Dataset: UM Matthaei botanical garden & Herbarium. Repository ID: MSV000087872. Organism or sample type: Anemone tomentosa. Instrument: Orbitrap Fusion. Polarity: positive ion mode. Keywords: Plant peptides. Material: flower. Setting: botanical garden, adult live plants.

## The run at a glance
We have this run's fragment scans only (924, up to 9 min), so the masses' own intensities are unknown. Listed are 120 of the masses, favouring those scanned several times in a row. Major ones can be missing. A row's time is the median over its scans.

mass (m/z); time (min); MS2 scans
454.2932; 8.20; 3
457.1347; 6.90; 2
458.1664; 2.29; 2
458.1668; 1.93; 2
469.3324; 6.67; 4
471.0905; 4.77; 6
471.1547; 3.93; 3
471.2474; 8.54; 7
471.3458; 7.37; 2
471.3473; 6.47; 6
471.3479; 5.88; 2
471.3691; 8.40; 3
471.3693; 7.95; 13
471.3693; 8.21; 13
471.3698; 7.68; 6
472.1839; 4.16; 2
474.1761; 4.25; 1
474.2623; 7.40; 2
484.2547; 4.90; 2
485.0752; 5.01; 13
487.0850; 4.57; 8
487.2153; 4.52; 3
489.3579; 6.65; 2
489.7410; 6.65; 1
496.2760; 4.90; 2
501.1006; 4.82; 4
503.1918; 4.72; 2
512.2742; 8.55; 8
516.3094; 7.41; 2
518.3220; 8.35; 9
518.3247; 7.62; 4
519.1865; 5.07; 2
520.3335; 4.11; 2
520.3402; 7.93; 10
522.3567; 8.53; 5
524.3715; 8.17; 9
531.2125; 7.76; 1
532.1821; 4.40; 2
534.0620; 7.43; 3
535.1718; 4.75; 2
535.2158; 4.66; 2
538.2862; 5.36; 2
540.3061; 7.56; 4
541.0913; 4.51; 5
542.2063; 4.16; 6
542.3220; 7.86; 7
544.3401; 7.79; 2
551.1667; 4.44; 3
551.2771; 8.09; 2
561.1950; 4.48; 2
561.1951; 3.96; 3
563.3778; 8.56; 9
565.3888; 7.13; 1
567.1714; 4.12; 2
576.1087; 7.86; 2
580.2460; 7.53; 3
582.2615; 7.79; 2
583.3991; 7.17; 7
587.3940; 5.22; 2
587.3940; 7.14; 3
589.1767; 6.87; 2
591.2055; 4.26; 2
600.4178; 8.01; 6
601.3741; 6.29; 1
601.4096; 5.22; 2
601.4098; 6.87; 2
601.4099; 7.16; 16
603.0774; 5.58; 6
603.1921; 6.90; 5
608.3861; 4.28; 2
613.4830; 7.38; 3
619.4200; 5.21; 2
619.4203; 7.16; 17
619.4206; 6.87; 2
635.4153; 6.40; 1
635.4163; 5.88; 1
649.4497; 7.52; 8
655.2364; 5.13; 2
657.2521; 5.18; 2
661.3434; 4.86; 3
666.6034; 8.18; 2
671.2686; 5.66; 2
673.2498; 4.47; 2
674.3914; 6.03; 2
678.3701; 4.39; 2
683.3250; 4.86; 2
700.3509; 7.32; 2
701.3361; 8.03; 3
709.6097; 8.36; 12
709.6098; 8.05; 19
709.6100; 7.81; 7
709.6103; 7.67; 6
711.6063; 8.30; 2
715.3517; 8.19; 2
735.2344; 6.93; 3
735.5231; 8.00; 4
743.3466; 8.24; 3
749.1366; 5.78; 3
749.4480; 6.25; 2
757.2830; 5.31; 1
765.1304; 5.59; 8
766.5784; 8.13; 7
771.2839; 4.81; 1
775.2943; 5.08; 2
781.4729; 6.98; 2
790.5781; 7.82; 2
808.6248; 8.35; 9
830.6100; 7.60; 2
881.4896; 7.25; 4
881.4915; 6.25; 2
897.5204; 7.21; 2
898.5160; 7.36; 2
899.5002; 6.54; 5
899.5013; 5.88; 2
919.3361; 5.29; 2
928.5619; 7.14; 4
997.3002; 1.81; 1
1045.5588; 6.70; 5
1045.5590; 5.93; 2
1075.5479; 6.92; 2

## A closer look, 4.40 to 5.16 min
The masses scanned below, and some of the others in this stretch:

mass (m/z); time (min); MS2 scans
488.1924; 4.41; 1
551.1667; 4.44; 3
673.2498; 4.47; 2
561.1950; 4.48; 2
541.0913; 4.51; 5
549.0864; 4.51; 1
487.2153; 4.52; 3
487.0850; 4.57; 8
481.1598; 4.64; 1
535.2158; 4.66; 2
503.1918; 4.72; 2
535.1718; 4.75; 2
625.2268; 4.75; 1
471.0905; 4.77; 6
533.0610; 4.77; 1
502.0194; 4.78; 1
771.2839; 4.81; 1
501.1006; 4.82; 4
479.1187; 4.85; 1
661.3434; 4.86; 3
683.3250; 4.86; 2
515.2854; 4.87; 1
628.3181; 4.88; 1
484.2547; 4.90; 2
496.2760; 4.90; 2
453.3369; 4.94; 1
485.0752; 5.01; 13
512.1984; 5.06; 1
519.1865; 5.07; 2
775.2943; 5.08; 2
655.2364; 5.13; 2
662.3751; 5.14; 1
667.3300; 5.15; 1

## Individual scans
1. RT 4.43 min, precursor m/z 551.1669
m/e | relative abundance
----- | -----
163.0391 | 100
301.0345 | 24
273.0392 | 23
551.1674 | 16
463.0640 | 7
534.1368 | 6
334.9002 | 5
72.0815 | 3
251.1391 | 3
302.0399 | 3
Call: No confident match or formula.

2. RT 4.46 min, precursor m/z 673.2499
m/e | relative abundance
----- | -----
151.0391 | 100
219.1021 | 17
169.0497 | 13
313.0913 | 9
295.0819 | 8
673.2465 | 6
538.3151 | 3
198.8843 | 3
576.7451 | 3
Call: Tentatively COc1cc(C(=O)OCC2OC(OCC3C(CO)Cc4cc(OC)c(O)cc4C3c3ccc(O)c(OC)c3)C(O)C(O)C2O)ccc1O or a related isomer (C34H40O14, [M+H]+). Estimated probability 0.51. Likely class: Lignan glycosides.
Annotated peaks:
- 151.0391: C8H7O3+
- 169.0497: C8H9O4+
- 219.1021: C13H15O3+
- 295.0819: C14H15O7+
- 673.2465: C34H41O14+ precursor
Ranked candidates for C34H40O14 [M+H]+:
- 0.31 COc1cc(C(=O)OCC2OC(OCC3C(CO)Cc4cc(OC)c(O)cc4C3c3ccc(O)c(OC)c3)C(O)C(O)C2O)ccc1O
- 0.10 Saccharumoside A, COc1cc(C(=O)OCC2OC(Oc3ccc(C4Oc5c(OC)cc(CCCO)cc5C4CO)cc3OC)C(O)C(O)C2O)ccc1O
- 0.09 COc1cc(OC2OC(COC(=O)c3ccc(O)c(OC)c3)C(O)C(O)C2O)cc(C2Oc3c(OC)cc(CCCO)cc3C2CO)c1
- 0.50 something else

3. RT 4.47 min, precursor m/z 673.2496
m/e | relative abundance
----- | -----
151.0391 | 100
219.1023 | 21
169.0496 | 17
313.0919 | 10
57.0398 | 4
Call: Tentatively COc1cc(C(=O)OCC2OC(OCC3C(CO)Cc4cc(OC)c(O)cc4C3c3ccc(O)c(OC)c3)C(O)C(O)C2O)ccc1O or a related isomer (C34H40O14, [M+H]+). Estimated probability 0.51. Likely class: Lignan glycosides.
Annotated peaks:
- 151.0391: C8H7O3+
- 169.0496: C8H9O4+
- 219.1023: C13H15O3+
Ranked candidates for C34H40O14 [M+H]+:
- 0.31 COc1cc(C(=O)OCC2OC(OCC3C(CO)Cc4cc(OC)c(O)cc4C3c3ccc(O)c(OC)c3)C(O)C(O)C2O)ccc1O
- 0.10 Saccharumoside A, COc1cc(C(=O)OCC2OC(Oc3ccc(C4Oc5c(OC)cc(CCCO)cc5C4CO)cc3OC)C(O)C(O)C2O)ccc1O
- 0.09 COc1cc(OC2OC(COC(=O)c3ccc(O)c(OC)c3)C(O)C(O)C2O)cc(C2Oc3c(OC)cc(CCCO)cc3C2CO)c1
- 0.50 something else

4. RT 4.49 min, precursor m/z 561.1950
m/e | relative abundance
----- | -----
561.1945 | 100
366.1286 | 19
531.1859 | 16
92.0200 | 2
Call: Likely formula C26H34O12 ([M+Na]+, ion C26H34NaO12+).

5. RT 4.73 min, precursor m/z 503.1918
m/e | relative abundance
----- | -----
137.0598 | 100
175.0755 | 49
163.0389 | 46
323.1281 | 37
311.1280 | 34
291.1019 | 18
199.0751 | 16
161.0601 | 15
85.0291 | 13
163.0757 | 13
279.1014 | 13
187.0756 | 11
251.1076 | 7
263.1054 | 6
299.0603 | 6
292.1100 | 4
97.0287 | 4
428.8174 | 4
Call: Ion formula C26H31O10+; adduct and structure open. Estimated probability 1.00.
Annotated peaks:
- 85.0291: C4H5O2+
- 97.0287: C5H5O2+
- 137.0598: C8H9O2+
- 161.0601: C10H9O2+
- 163.0389: C9H7O3+
- 163.0757: C10H11O2+
- 175.0755: C11H11O2+
- 187.0756: C12H11O2+
- 199.0751: C13H11O2+
- 251.1076: C17H15O2+
- 291.1019: C19H15O3+
- 311.1280: C19H19O4+ (loss of C7H12O6)
- 323.1281: C20H19O4+ (loss of C6H12O6)

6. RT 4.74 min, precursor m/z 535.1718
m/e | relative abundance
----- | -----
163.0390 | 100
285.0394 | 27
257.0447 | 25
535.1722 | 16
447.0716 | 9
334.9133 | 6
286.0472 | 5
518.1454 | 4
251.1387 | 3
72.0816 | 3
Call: Unassigned.

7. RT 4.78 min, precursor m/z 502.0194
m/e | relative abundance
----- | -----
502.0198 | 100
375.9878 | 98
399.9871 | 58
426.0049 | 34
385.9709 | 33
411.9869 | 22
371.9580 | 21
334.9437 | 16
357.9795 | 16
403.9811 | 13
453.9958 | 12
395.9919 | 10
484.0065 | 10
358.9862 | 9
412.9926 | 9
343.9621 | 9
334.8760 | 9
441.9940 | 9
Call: Reads as inorganic or metal-containing ion. Estimated probability 0.65.

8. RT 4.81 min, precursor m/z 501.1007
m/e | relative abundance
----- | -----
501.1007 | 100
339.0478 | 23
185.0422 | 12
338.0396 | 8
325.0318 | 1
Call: Tentatively Isorhamnetin-3-O-glucoside, COc1cc(-c2oc3cc(O)cc(O)c3c(=O)c2OC2OC(CO)C(O)C(O)C2O)ccc1O or a related isomer (C22H22O12, [M+Na]+). Estimated probability 0.65. Likely class: Flavonoids.
Annotated peaks:
- 185.0422: C6H10NaO5+
- 339.0478: C16H12NaO7+ (loss of C6H10O5)
- 501.1007: C22H22NaO12+ precursor

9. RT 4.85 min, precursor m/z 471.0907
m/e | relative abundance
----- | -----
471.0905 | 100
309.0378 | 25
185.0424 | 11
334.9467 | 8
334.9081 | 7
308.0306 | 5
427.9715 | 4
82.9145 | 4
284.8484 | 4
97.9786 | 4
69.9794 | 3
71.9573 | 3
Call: Ion formula C21H20NaO11+; adduct and structure open. Estimated probability 0.94.
Annotated peaks:
- 185.0424: C6H10NaO5+
- 308.0306: C15H9NaO6+•
- 309.0378: C15H10NaO6+ (loss of C6H10O5)
- 471.0905: C21H20NaO11+ precursor
Ranked candidates for C21H20O11 [M+Na]+:
- 0.09 kaempferol 3-O-glucofuranoside, O=c1c(OC2OC(C(O)CO)C(O)C2O)c(-c2ccc(O)cc2)oc2cc(O)cc(O)c12
- 0.06 O=c1c(OC2OC(CO)C(O)C(O)C2O)c(-c2ccccc2O)oc2cc(O)cc(O)c12
- 0.03 O=c1c(OC2OC(CO)C(O)C(O)C2O)c(-c2ccc(O)c(O)c2)oc2cc(O)ccc12
- 0.82 something else

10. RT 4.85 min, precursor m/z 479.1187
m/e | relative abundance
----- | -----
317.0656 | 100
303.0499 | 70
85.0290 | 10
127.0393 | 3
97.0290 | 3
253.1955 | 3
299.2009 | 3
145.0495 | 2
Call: Appears at about the same time as scan 8, and the two masses fit one molecule, C22H22O12, as [M+Na]+ there and [M+H]+ here. That would make the ion C22H23O12+.

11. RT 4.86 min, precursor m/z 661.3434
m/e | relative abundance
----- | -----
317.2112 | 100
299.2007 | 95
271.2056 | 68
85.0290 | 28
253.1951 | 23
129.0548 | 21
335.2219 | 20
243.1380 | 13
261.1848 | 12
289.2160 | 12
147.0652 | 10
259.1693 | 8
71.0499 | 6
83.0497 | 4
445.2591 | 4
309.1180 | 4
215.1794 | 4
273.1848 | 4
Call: Likely formula C32H52O14 ([M+H]+, ion C32H53O14+). Estimated probability 0.97. Likely class: Prenol lipids.
Annotated peaks:
- 71.0499: C4H7O+
- 83.0497: C5H7O+
- 85.0290: C4H5O2+
- 129.0548: C6H9O3+
- 147.0652: C6H11O4+
- 243.1380: C16H19O2+
- 253.1951: C19H25+
- 259.1693: C17H23O2+
- 299.2007: C20H27O2+
- 335.2219: C20H31O4+

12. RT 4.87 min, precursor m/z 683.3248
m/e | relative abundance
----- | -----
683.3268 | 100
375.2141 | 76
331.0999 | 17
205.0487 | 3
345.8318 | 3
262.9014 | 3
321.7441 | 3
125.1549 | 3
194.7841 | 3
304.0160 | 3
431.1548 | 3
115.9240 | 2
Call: Comes out with scan 11, and together they fit one molecule, C32H52O14, as [M+H]+ there and [M+Na]+ here. The ion is then C32H52NaO14+.

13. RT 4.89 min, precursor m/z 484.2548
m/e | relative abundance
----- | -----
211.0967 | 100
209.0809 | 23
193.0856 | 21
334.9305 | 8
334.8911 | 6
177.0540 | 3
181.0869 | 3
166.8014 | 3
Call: Likely formula C24H34O9 ([M+NH4]+, ion C24H38NO9+). Estimated probability 0.99.
Annotated peaks:
- 209.0809: C11H13O4+
- 211.0967: C11H15O4+

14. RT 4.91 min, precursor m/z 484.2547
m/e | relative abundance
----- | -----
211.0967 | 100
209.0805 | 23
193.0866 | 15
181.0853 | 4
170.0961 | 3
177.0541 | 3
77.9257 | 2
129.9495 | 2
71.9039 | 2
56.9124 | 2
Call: Tentative composition C24H38NO9+. A better scan would help confirm this. Estimated probability 0.81.
Annotated peaks:
- 193.0866: C11H13O3+
- 211.0967: C11H15O4+

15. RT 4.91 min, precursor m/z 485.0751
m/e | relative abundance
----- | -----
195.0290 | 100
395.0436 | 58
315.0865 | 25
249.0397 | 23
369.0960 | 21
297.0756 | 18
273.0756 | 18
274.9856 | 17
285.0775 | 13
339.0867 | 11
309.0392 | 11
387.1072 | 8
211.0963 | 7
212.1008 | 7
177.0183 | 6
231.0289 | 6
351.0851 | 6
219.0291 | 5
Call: Likely formula C20H20O12S ([M+H]+, ion C20H21O12S+). Estimated probability 0.93. Likely class: Flavonoids.
Annotated peaks:
- 177.0183: C9H5O4+
- 195.0290: C9H7O5+
- 211.0963: C11H15O4+
- 219.0291: C11H7O5+
- 231.0289: C12H7O5+
- 249.0397: C12H9O6+
- 285.0775: C16H13O5+ (loss of C4H8O7S)
- 315.0865: C17H15O6+ (loss of C3H6O6S)
- 339.0867: C19H15O6+
- 395.0436: C17H15O9S+ (loss of C3H6O3)

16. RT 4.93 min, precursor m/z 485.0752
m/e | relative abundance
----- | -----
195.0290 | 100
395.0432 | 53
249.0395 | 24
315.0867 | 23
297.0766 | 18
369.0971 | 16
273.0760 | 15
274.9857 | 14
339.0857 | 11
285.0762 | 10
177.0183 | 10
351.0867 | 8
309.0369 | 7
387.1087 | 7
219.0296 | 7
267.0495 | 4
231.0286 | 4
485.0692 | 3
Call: Likely formula C20H20O12S ([M+H]+, ion C20H21O12S+). Estimated probability 0.93. Likely class: Flavonoids.
Annotated peaks:
- 177.0183: C9H5O4+
- 195.0290: C9H7O5+
- 219.0296: C11H7O5+
- 249.0395: C12H9O6+
- 273.0760: C15H13O5+
- 274.9857: C9H7O8S+
- 285.0762: C16H13O5+ (loss of C4H8O7S)
- 297.0766: C17H13O5+ (loss of C3H8O7S)
- 315.0867: C17H15O6+ (loss of C3H6O6S)
- 387.1087: C20H19O8+ (loss of H2O4S)

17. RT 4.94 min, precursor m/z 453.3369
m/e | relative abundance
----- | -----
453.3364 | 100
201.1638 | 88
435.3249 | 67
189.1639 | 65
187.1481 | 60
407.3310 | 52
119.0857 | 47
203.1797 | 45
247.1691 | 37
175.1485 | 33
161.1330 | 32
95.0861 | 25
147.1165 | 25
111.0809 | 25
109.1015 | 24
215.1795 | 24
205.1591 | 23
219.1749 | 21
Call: Tentatively C=C(C)C1CCC2(C(=O)O)CCC3(C)C(CCC4C5(C)CCC(=O)C(C)(C)C5C(O)CC43C)C12 or a related isomer (C30H46O4, [M+H-H2O]+). Estimated probability 0.54. Likely class: Prenol lipids.
Annotated peaks:
- 95.0861: C7H11+
- 109.1015: C8H13+
- 111.0809: C7H11O+
- 119.0857: C9H11+
- 147.1165: C11H15+
- 161.1330: C12H17+
- 175.1485: C13H19+
- 187.1481: C14H19+
- 189.1639: C14H21+
- 201.1638: C15H21+
- 203.1797: C15H23+
- 205.1591: C14H21O+
- 215.1795: C16H23+
- 219.1749: C15H23O+
- 453.3364: C30H45O3+ precursor
Ranked candidates:
- 0.17 C=C(C)C1CCC2(C(=O)O)CCC3(C)C(CCC4C5(C)CCC(=O)C(C)(C)C5C(O)CC43C)C12 as [M+H-H2O]+
- 0.04 CC(C)C1C2CC3(CCC4(C)C(=CCC5C6(C)CCC(=O)C(C)(C)C6CCC54C)C13)C(=O)O2 as [M+H]+
- 0.79 something else

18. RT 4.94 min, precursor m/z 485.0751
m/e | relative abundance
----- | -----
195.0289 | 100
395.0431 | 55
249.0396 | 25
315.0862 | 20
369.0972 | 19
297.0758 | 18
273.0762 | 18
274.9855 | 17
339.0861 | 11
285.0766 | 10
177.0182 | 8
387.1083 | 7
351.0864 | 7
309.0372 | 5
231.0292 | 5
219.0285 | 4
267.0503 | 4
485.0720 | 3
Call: Likely formula C20H20O12S ([M+H]+, ion C20H21O12S+). Estimated probability 0.93. Likely class: Flavonoids.
Annotated peaks:
- 177.0182: C9H5O4+
- 195.0289: C9H7O5+
- 231.0292: C12H7O5+
- 249.0396: C12H9O6+
- 267.0503: C12H11O7+
- 273.0762: C15H13O5+
- 285.0766: C16H13O5+ (loss of C4H8O7S)
- 387.1083: C20H19O8+ (loss of H2O4S)
- 485.0720: C20H21O12S+ precursor

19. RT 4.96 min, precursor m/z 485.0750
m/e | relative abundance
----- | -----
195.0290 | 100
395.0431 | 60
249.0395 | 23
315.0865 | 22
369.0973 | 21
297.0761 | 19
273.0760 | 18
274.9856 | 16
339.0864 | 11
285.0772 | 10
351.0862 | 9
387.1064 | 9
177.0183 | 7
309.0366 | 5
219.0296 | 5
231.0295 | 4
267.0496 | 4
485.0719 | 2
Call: Likely formula C20H20O12S ([M+H]+, ion C20H21O12S+). Estimated probability 0.93. Likely class: Flavonoids.
Annotated peaks:
- 177.0183: C9H5O4+
- 195.0290: C9H7O5+
- 219.0296: C11H7O5+
- 249.0395: C12H9O6+
- 273.0760: C15H13O5+
- 285.0772: C16H13O5+ (loss of C4H8O7S)
- 297.0761: C17H13O5+ (loss of C3H8O7S)
- 485.0719: C20H21O12S+ precursor

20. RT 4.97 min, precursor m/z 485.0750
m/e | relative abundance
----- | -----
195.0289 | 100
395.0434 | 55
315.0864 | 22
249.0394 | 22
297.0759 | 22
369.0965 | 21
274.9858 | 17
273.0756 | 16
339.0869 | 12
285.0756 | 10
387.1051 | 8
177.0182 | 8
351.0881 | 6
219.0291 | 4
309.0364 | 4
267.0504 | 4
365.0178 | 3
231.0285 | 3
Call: Likely formula C20H20O12S ([M+H]+, ion C20H21O12S+). Estimated probability 0.93. Likely class: Flavonoids.
Annotated peaks:
- 177.0182: C9H5O4+
- 195.0289: C9H7O5+
- 219.0291: C11H7O5+
- 249.0394: C12H9O6+
- 274.9858: C9H7O8S+
- 297.0759: C17H13O5+ (loss of C3H8O7S)
- 339.0869: C19H15O6+
- 395.0434: C17H15O9S+ (loss of C3H6O3)

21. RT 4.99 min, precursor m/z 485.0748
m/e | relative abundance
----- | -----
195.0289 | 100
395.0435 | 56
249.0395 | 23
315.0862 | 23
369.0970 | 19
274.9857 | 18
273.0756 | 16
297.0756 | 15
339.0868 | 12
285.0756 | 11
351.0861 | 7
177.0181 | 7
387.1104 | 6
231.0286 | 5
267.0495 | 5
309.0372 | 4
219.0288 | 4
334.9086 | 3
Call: Likely formula C20H20O12S ([M+H]+, ion C20H21O12S+). Estimated probability 0.93. Likely class: Flavonoids.
Annotated peaks:
- 177.0181: C9H5O4+
- 195.0289: C9H7O5+
- 219.0288: C11H7O5+
- 249.0395: C12H9O6+
- 274.9857: C9H7O8S+
- 339.0868: C19H15O6+
- 395.0435: C17H15O9S+ (loss of C3H6O3)

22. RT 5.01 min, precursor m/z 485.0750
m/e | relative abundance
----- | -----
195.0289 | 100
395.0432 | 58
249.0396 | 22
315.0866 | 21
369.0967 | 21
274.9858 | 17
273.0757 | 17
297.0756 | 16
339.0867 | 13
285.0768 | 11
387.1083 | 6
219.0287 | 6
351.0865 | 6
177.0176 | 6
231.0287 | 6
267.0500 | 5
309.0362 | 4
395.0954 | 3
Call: Likely formula C20H20O12S ([M+H]+, ion C20H21O12S+). Estimated probability 0.93. Likely class: Flavonoids.
Annotated peaks:
- 195.0289: C9H7O5+
- 219.0287: C11H7O5+
- 231.0287: C12H7O5+
- 249.0396: C12H9O6+
- 267.0500: C12H11O7+
- 274.9858: C9H7O8S+
- 285.0768: C16H13O5+ (loss of C4H8O7S)
- 315.0866: C17H15O6+ (loss of C3H6O6S)
- 339.0867: C19H15O6+
- 387.1083: C20H19O8+ (loss of H2O4S)

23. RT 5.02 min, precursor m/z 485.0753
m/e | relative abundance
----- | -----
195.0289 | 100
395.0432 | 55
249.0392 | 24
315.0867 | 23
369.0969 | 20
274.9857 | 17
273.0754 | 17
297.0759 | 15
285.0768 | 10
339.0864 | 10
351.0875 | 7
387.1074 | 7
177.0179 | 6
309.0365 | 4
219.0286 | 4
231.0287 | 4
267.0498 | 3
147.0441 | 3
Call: Likely formula C20H20O12S ([M+H]+, ion C20H21O12S+). Estimated probability 0.93. Likely class: Flavonoids.
Annotated peaks:
- 177.0179: C9H5O4+
- 195.0289: C9H7O5+
- 219.0286: C11H7O5+
- 274.9857: C9H7O8S+
- 285.0768: C16H13O5+ (loss of C4H8O7S)
- 297.0759: C17H13O5+ (loss of C3H8O7S)
- 315.0867: C17H15O6+ (loss of C3H6O6S)

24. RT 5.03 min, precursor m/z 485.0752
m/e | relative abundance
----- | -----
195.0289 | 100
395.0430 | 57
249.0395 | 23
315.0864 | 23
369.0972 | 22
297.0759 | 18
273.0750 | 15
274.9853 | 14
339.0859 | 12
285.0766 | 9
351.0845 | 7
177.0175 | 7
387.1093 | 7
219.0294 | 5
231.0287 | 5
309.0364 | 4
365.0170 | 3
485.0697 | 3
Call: Likely formula C20H20O12S ([M+H]+, ion C20H21O12S+). Estimated probability 0.93. Likely class: Flavonoids.
Annotated peaks:
- 195.0289: C9H7O5+
- 219.0294: C11H7O5+
- 231.0287: C12H7O5+
- 249.0395: C12H9O6+
- 285.0766: C16H13O5+ (loss of C4H8O7S)
- 297.0759: C17H13O5+ (loss of C3H8O7S)
- 387.1093: C20H19O8+ (loss of H2O4S)

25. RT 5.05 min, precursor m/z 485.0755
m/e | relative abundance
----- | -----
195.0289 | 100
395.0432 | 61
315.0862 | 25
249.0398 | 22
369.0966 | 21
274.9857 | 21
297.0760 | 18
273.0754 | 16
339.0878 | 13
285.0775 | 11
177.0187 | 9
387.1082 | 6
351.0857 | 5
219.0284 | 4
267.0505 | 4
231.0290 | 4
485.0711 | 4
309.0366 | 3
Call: Likely formula C20H20O12S ([M+H]+, ion C20H21O12S+). Estimated probability 0.93. Likely class: Flavonoids.
Annotated peaks:
- 177.0187: C9H5O4+
- 195.0289: C9H7O5+
- 231.0290: C12H7O5+
- 249.0398: C12H9O6+
- 267.0505: C12H11O7+
- 274.9857: C9H7O8S+
- 285.0775: C16H13O5+ (loss of C4H8O7S)
- 297.0760: C17H13O5+ (loss of C3H8O7S)
- 339.0878: C19H15O6+
- 387.1082: C20H19O8+ (loss of H2O4S)
- 485.0711: C20H21O12S+ precursor

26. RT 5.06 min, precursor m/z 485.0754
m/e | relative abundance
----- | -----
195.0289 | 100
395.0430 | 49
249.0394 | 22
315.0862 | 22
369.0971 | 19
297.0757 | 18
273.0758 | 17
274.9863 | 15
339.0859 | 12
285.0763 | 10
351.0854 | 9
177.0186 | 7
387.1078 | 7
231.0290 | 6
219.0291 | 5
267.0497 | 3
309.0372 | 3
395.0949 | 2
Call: Likely formula C20H20O12S ([M+H]+, ion C20H21O12S+). Estimated probability 0.93. Likely class: Flavonoids.
Annotated peaks:
- 177.0186: C9H5O4+
- 195.0289: C9H7O5+
- 219.0291: C11H7O5+
- 231.0290: C12H7O5+
- 249.0394: C12H9O6+
- 273.0758: C15H13O5+
- 274.9863: C9H7O8S+
- 285.0763: C16H13O5+ (loss of C4H8O7S)
- 387.1078: C20H19O8+ (loss of H2O4S)

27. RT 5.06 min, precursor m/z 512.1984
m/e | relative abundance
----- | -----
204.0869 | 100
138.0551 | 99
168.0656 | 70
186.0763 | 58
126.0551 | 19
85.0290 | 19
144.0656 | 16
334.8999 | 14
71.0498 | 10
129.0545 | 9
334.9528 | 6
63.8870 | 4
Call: Tentatively globo-H, CC(=O)NC1C(O)OC(CO)C(O)C1OC1OC(CO)C(O)C(O)C1OC1OC(C)C(O)C(O)C1O or a related isomer (C20H35NO15, [M+H-H2O]+). Estimated probability 0.52. Likely class: Organooxygen compounds.
Annotated peaks:
- 71.0498: C4H7O+
- 85.0290: C4H5O2+
- 126.0551: C6H8NO2+
- 129.0545: C6H9O3+
- 138.0551: C7H8NO2+
- 144.0656: C6H10NO3+
- 168.0656: C8H10NO3+
- 186.0763: C8H12NO4+
- 204.0869: C8H14NO5+
Ranked candidates for C20H35NO15 [M+H-H2O]+:
- 0.31 globo-H, CC(=O)NC1C(O)OC(CO)C(O)C1OC1OC(CO)C(O)C(O)C1OC1OC(C)C(O)C(O)C1O
- 0.08 Glycan Le-X Trisaccharide, CC(=O)NC1C(O)OC(CO)C(OC2OC(CO)C(O)C(O)C2O)C1OC1OC(C)C(O)C(O)C1O
- 0.06 Glycan Le-A Trisaccharide, CC(=O)NC1C(O)OC(CO)C(OC2OC(C)C(O)C(O)C2O)C1OC1OC(CO)C(O)C(O)C1O
- 0.55 something else

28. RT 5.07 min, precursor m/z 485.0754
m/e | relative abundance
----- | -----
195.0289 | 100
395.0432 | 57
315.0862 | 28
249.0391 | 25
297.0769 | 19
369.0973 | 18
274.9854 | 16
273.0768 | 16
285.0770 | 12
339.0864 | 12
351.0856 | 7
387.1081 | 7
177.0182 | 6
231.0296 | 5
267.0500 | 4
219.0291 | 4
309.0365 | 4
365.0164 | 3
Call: Likely formula C20H20O12S ([M+H]+, ion C20H21O12S+).

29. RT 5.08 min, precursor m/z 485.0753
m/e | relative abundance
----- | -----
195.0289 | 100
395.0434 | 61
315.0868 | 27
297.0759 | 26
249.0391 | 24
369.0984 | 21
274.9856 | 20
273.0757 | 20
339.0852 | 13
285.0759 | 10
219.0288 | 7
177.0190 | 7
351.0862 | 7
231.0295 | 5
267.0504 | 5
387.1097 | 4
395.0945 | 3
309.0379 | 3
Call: Likely formula C20H20O12S ([M+H]+, ion C20H21O12S+). Estimated probability 0.93. Likely class: Flavonoids.
Annotated peaks:
- 177.0190: C9H5O4+
- 195.0289: C9H7O5+
- 219.0288: C11H7O5+
- 231.0295: C12H7O5+
- 267.0504: C12H11O7+
- 274.9856: C9H7O8S+
- 285.0759: C16H13O5+ (loss of C4H8O7S)
- 297.0759: C17H13O5+ (loss of C3H8O7S)
- 315.0868: C17H15O6+ (loss of C3H6O6S)
- 387.1097: C20H19O8+ (loss of H2O4S)
- 395.0434: C17H15O9S+ (loss of C3H6O3)

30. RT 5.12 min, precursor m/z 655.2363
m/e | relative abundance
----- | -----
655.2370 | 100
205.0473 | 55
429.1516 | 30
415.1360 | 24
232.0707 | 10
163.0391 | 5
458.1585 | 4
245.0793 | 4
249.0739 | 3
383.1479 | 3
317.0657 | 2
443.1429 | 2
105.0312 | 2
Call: Likely formula C32H40O13 ([M+Na]+, ion C32H40NaO13+). Estimated probability 0.95.
Annotated peaks:
- 163.0391: C9H7O3+
- 205.0473: C9H10NaO4+
- 232.0707: C11H13NaO4+•
- 245.0793: C12H14NaO4+
- 249.0739: C11H14NaO5+
- 383.1479: C20H24NaO6+
- 655.2370: C32H40NaO13+ precursor
Ranked candidates for C32H40O13 [M+Na]+:
- 0.08 COc1cc(C(O)C(CO)Oc2c(OC)cc(C(O)C(CO)Oc3c(OC)cc(C=CCO)cc3OC)cc2OC)ccc1O (in silico)
- 0.03 COc1cc(C(O)C(CO)Oc2c(OC)cc(C=CCO)cc2OC)ccc1OC(CO)C(O)c1cc(OC)c(O)c(OC)c1 (in silico)
- 0.89 something else

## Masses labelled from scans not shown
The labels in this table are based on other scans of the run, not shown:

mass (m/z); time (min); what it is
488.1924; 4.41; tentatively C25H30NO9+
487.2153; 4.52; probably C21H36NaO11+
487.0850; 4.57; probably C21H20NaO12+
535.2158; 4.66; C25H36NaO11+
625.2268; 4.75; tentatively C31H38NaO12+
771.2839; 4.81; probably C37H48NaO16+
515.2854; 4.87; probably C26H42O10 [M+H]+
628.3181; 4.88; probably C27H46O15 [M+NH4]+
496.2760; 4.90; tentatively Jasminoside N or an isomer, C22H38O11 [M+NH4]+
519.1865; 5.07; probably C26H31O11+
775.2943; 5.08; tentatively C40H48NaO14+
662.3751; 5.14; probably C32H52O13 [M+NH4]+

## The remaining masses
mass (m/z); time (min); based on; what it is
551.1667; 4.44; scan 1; unassigned
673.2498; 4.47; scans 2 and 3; tentatively COc1cc(C(=O)OCC2OC(OCC3C(CO)Cc4cc(OC)c(O)cc4C3c3ccc(O)c(OC)c3)C(O)C(O)C2O)ccc1O or an isomer, C34H40O14 [M+H]+
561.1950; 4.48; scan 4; probably C26H34O12 [M+Na]+
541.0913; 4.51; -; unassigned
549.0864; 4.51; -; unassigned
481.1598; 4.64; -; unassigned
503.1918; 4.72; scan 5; C26H31O10+
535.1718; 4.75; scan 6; unassigned
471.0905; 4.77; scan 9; C21H20NaO11+
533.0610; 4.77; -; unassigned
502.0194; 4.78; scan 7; probably an inorganic or metal-containing ion
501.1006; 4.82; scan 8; tentatively Isorhamnetin-3-O-glucoside or an isomer, C22H22O12 [M+Na]+
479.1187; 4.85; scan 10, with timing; probably [M+H]+ of the molecule that gives 501.1006 (tentatively Isorhamnetin-3-O-glucoside or an isomer)
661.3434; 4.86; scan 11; probably C32H52O14 [M+H]+
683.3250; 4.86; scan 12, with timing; probably [M+Na]+ of the molecule that gives 661.3434 (C32H52O14)
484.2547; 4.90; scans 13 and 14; probably C24H34O9 [M+NH4]+
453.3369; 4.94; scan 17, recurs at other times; tentatively C=C(C)C1CCC2(C(=O)O)CCC3(C)C(CCC4C5(C)CCC(=O)C(C)(C)C5C(O)CC43C)C12 or an isomer, C30H46O4 [M+H-H2O]+ (perhaps background, or a peak's tail)
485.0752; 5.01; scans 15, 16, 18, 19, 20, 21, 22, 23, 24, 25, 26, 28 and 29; probably C20H20O12S [M+H]+
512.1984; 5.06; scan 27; tentatively globo-H or an isomer, C20H35NO15 [M+H-H2O]+
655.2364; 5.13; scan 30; probably C32H40O13 [M+Na]+
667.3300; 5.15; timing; probably [M+Na]+ of the molecule that gives 662.3751 (C32H52O13)

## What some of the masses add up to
- At 4.82 min, 2 masses probably come from one molecule, tentatively Isorhamnetin-3-O-glucoside or an isomer (C22H22O12): 501.1006 [M+Na]+ and 479.1187 [M+H]+.
- At 4.86 min, 2 masses probably come from one molecule, C32H52O14: 661.3434 [M+H]+ and 683.3250 [M+Na]+.
- At 5.14 min, 2 masses probably come from one molecule, C32H52O13: 662.3751 [M+NH4]+ and 667.3300 [M+Na]+.